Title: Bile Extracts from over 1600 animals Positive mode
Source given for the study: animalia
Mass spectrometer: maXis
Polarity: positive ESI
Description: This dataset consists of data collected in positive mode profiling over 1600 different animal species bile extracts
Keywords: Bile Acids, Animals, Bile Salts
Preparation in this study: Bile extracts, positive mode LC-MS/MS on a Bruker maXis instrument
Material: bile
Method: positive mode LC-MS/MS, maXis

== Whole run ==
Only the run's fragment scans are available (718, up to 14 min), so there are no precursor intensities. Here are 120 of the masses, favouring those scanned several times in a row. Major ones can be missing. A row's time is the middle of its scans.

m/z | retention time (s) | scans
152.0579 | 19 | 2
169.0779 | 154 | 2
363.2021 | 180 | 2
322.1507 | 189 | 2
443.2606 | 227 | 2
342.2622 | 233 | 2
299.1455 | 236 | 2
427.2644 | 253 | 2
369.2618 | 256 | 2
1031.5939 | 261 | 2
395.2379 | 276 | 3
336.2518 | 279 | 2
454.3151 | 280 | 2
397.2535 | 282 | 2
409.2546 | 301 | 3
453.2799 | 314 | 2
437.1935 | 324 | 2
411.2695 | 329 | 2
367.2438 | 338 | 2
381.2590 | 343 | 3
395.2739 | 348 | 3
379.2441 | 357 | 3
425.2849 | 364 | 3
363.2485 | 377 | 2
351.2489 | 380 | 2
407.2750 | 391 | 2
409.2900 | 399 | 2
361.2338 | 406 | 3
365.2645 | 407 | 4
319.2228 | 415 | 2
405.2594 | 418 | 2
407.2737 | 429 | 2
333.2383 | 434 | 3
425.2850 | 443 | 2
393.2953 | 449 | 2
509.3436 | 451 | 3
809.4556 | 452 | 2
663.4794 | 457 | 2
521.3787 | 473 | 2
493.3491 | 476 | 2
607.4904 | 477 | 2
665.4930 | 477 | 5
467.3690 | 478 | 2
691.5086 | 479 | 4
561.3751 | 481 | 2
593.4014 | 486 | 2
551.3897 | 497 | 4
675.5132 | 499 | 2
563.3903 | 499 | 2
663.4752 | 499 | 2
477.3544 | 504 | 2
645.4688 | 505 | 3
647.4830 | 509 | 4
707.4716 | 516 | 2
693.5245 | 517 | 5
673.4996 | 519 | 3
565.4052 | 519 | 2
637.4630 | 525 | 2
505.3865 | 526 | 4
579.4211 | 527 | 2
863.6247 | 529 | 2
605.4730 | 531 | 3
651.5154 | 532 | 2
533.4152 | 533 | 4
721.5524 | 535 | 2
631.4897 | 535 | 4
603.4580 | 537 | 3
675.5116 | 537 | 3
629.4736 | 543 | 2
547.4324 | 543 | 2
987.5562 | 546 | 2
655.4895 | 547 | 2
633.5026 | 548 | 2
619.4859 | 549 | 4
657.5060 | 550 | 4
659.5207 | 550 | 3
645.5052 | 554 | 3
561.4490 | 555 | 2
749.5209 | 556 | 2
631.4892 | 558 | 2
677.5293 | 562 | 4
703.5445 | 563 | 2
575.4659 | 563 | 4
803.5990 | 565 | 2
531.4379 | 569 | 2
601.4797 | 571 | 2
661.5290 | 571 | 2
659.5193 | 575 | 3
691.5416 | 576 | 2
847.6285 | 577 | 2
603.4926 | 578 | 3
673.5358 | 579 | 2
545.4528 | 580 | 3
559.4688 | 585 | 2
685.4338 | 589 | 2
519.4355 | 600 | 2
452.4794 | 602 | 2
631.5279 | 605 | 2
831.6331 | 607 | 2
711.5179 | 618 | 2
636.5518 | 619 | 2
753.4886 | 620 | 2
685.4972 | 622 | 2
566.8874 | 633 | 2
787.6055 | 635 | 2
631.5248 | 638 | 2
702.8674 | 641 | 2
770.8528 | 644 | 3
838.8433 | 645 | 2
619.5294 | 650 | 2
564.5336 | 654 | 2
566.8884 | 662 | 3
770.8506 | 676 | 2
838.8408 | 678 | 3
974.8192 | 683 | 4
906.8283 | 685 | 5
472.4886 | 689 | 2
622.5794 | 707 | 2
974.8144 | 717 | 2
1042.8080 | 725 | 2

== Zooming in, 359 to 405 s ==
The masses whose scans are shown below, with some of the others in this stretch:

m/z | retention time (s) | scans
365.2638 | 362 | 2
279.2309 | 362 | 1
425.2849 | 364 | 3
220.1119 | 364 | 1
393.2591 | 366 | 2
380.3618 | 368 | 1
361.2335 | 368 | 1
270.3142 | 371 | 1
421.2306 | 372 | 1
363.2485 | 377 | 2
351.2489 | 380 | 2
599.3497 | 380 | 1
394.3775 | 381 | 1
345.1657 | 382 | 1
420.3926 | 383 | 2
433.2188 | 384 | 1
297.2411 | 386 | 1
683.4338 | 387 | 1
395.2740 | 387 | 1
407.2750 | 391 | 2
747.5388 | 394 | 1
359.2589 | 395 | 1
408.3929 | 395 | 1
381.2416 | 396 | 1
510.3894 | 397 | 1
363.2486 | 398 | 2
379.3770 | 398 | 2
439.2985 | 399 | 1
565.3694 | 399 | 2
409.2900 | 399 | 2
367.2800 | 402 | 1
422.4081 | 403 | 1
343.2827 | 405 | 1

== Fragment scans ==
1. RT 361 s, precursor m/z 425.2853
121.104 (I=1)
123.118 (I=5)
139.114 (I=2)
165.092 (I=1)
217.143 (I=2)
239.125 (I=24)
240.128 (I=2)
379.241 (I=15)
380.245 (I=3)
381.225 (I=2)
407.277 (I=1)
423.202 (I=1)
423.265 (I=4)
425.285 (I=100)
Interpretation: Small ions: 123.118 C9H15+. Formula candidates: C19H41N2O8+, score 0.19. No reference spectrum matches.

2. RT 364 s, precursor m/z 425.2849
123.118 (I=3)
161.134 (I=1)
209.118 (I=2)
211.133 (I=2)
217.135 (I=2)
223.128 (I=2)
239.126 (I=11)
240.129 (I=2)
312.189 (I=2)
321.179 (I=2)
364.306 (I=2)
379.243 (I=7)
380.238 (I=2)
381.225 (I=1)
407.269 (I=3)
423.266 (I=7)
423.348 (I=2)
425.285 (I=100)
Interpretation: Precursor loses C2H6O to 379.243. Formula: undetermined. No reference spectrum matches.

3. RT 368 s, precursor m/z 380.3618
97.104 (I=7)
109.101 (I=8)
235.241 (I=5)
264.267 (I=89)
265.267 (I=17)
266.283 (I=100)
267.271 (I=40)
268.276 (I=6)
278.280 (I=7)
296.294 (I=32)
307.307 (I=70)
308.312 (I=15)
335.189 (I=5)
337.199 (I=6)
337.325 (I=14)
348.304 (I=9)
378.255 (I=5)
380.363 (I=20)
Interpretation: Best ion formula, uncertain: C23H46N3O+. Another ion of the same compound would help confirm this.
Peaks: 109.101 C8H13+; 235.241 C17H31+; 264.267 C18H34N+; 266.283 C18H36N+; 296.294 C19H38NO+ loss of C4H8N2; 380.363 precursor

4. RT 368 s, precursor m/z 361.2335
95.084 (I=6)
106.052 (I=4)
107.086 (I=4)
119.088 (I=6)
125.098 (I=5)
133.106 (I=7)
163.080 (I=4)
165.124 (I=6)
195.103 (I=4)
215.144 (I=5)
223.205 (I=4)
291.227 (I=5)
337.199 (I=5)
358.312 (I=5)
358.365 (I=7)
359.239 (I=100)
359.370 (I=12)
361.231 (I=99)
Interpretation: Best ion formula, uncertain: C20H34NaO4+. Another ion of the same compound would help confirm this.

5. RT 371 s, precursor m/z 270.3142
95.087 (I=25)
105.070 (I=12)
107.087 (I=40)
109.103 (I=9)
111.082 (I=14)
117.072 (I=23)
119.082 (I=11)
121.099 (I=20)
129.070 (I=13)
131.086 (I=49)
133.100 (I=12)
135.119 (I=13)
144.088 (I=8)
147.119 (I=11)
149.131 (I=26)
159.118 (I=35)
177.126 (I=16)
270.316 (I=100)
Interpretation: Formula: undetermined. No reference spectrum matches.

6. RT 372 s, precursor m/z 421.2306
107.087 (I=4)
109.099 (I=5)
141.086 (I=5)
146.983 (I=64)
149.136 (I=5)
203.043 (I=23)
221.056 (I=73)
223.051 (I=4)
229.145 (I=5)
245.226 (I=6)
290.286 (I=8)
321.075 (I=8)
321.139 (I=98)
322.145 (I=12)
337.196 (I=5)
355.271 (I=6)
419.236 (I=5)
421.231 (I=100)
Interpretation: Ion C18H39NaO7P+, likely [M+Na]+ of C18H39O7P; structure open.

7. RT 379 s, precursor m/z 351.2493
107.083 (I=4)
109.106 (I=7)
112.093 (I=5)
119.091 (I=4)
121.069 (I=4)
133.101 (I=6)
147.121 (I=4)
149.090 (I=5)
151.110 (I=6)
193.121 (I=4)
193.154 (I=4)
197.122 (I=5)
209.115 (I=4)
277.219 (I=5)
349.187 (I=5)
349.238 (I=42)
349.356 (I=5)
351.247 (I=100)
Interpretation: Formula candidates: C21H35O4+, score 0.08. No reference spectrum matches.

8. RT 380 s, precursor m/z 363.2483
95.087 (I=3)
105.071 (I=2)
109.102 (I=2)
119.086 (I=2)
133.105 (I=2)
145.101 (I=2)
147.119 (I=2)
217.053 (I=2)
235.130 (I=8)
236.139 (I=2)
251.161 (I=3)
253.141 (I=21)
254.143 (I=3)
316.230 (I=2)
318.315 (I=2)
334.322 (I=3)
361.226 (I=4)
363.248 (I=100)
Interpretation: Small ions: 145.101 C11H13+, 119.086 C9H11+, 109.102 C8H13+, 95.087 C7H11+. Formula: undetermined. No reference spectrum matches.

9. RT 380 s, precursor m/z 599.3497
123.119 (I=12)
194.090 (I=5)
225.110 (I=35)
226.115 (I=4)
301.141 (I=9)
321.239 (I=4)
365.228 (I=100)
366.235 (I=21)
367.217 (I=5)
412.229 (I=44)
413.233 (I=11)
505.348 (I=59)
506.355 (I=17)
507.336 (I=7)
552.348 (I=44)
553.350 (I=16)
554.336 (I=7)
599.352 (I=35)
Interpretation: Best ion formula, uncertain: C33H52NaO8+. A better scan would help confirm this.

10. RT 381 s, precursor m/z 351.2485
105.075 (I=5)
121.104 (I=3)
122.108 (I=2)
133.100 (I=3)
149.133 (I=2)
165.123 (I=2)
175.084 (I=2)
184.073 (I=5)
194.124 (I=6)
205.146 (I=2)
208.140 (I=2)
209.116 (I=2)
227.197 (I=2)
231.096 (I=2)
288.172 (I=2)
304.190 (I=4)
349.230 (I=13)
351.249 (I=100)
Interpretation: Small ions: 149.133 C11H17+. Formula: undetermined. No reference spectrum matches.

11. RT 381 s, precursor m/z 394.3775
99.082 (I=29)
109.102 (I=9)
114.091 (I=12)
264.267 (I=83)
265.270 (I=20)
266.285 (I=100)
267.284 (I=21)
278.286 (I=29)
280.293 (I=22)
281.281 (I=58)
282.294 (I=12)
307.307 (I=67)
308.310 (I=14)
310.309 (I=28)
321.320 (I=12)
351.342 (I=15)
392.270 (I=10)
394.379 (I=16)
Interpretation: Small ions: 109.102 C8H13+, 99.082 C6H11O+. Formula: undetermined. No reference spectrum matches.

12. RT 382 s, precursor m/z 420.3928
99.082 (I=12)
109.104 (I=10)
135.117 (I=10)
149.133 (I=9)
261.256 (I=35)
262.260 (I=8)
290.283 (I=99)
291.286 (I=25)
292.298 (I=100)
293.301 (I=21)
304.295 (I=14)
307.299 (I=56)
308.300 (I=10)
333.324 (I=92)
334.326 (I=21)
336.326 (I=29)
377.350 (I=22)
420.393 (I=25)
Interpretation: Small ions: 149.133 C11H17+. Formula candidates: C26H50N3O+, score 0.29. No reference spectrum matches.

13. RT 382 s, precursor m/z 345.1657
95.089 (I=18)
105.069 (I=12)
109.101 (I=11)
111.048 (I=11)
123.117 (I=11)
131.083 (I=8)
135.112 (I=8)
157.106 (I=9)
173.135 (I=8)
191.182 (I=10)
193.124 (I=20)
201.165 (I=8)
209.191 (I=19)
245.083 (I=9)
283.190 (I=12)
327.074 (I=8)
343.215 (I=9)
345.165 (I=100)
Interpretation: Small ions: 123.117 C9H15+, 109.101 C8H13+. Formula: undetermined. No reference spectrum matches.

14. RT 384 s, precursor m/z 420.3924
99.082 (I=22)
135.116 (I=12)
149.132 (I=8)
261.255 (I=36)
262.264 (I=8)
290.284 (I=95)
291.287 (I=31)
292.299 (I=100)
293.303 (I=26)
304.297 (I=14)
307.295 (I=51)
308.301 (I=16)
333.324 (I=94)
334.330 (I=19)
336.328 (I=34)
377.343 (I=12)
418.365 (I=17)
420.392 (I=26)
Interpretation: Formula candidates: C26H50N3O+, score 0.17. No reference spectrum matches.

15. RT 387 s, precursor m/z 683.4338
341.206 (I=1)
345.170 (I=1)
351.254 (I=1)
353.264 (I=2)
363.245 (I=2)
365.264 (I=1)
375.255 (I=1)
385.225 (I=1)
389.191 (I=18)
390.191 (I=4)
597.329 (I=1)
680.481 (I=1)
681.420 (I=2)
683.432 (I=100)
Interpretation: Best ion formula, uncertain: C35H64NaO11+. Another ion of the same compound would help confirm this.

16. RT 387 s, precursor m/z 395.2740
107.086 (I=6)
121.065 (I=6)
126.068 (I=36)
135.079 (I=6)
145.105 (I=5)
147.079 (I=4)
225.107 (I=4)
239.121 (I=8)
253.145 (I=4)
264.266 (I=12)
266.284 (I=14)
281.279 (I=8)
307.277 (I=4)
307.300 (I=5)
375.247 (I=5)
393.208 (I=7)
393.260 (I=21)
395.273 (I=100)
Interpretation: Small ions: 107.086 C8H11+. Formula candidates: C22H39N2O2S+, score 0.16. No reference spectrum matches.

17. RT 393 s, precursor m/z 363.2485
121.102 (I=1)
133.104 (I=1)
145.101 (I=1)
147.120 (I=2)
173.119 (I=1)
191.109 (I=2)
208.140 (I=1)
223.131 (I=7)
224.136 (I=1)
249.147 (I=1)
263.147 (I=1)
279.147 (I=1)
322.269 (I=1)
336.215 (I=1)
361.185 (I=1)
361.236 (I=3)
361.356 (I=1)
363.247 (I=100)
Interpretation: Best ion formula, uncertain: C20H36NaO4+. Another ion of the same compound would help confirm this.

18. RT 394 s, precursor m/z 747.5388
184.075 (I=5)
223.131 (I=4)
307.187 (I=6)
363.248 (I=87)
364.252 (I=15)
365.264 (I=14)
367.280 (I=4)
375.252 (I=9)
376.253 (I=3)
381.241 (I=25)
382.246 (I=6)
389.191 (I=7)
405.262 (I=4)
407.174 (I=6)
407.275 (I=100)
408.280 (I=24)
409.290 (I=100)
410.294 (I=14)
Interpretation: Best ion formula, uncertain: C41H77N2NaO6P+. Another ion of the same compound would help confirm this.

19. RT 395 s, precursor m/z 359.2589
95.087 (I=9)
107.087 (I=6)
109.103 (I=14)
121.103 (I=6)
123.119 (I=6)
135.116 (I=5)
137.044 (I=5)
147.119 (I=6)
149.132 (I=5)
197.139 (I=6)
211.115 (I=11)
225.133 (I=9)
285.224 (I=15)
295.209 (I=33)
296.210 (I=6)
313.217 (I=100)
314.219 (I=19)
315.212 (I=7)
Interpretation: Precursor loses C2H6O to 313.217. Small ions: 149.132 C11H17+. Formula: undetermined. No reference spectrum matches.

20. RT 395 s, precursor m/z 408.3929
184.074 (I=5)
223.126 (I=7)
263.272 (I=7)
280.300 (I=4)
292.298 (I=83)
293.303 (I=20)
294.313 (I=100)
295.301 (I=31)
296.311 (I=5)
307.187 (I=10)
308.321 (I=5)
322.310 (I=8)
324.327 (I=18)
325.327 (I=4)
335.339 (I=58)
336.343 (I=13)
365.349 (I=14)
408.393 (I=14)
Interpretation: Formula candidates: C25H50N3O+, score 0.27. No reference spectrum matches.

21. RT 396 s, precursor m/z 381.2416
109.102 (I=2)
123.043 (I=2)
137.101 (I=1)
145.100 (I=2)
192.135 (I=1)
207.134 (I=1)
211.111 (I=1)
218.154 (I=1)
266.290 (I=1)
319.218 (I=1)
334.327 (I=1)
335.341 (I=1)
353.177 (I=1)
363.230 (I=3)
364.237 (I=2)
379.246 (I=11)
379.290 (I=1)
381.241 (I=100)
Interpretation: Precursor loses H2O to 363.230. Small ions: 109.102 C8H13+. Formula: undetermined. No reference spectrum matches.

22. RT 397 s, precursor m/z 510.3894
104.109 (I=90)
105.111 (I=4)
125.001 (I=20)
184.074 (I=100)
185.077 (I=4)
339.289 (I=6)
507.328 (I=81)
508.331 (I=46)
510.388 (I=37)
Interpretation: Ion formula C26H57NO6P+; adduct and structure open. A better scan would help confirm this. Some main peaks are unassigned, so the spectrum may be mixed.

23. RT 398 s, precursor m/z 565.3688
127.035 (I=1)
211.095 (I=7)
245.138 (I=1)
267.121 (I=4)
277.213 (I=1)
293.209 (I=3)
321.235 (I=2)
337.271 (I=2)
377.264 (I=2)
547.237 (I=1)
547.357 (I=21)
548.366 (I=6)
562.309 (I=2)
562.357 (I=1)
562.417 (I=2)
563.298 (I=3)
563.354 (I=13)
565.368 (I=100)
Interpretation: Ion C30H54NaO8+, likely [M+Na]+ of C30H54O8; structure open. Another ion of the same compound would help confirm this.
Peaks: 127.035 C4H8NaO3+; 245.138 C12H21O5+; 277.213 C16H30NaO2+; 377.264 C21H38NaO4+; 547.357 C30H52NaO7+ loss of H2O; 565.368 precursor

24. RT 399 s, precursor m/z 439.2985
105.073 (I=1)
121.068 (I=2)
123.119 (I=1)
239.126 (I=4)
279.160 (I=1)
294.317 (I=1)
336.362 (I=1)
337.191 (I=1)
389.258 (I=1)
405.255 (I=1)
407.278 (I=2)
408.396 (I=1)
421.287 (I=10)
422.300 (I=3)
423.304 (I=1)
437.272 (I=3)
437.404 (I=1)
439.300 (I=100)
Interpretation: Precursor loses H2O to 421.287. Formula: undetermined. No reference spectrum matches.

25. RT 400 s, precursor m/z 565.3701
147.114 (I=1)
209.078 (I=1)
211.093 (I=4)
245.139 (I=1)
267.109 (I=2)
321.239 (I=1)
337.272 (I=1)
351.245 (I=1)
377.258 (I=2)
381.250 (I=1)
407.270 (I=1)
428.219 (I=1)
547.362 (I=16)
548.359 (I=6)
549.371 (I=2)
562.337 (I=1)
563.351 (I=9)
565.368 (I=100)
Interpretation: Ion C30H54NaO8+, likely [M+Na]+ of C30H54O8; structure open. Another ion of the same compound would help confirm this.
Peaks: 209.078 C9H14NaO4+; 211.093 C9H16NaO4+; 245.139 C12H21O5+; 267.109 C10H19O8+; 321.239 C18H34NaO3+; 381.250 C18H37O8+; 547.362 C30H52NaO7+ loss of H2O; 565.368 precursor

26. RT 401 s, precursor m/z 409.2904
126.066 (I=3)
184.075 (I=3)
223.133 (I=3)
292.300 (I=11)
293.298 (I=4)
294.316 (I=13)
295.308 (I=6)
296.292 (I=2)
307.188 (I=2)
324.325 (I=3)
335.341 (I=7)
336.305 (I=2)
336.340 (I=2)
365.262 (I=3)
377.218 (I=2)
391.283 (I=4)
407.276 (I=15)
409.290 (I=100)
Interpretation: Precursor loses H2O to 391.283. Formula: undetermined. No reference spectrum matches.

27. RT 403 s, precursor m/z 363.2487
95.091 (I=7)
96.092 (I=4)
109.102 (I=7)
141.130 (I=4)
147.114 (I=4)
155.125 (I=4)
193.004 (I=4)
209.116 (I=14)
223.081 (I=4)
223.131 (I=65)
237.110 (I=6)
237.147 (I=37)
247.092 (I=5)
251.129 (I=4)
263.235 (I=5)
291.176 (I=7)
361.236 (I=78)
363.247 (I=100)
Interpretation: Best ion formula, uncertain: C20H36NaO4+. Another ion of the same compound would help confirm this.
Peaks: 109.102 C8H13+; 237.110 C11H18NaO4+; 363.247 precursor

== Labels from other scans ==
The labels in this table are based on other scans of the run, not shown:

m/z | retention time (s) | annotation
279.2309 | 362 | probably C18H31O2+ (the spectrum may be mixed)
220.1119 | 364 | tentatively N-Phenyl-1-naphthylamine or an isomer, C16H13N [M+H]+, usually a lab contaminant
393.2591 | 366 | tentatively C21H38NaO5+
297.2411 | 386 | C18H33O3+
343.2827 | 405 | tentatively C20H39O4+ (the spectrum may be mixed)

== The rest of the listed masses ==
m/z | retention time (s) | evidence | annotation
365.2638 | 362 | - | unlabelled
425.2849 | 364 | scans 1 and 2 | unlabelled
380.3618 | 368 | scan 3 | tentatively C23H46N3O+
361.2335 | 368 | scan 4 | tentatively C20H34NaO4+
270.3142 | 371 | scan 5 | unlabelled
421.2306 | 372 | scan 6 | probably C18H39O7P [M+Na]+
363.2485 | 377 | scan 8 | unlabelled
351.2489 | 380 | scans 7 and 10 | unlabelled
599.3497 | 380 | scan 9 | tentatively C33H52NaO8+
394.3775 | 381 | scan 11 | unlabelled
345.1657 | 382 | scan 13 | unlabelled
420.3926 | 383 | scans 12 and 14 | unlabelled
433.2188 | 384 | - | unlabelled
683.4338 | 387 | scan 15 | tentatively C35H64NaO11+
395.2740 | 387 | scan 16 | unlabelled
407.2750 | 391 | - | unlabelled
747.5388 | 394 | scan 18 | tentatively C41H77N2NaO6P+
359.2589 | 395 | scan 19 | unlabelled
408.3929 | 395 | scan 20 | unlabelled
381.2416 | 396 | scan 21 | unlabelled
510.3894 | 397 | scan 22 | probably C26H57NO6P+ (the spectrum may be mixed)
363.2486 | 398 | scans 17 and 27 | tentatively C20H36NaO4+
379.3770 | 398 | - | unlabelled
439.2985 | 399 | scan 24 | unlabelled
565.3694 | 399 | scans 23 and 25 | probably C30H54O8 [M+Na]+
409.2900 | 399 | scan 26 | unlabelled
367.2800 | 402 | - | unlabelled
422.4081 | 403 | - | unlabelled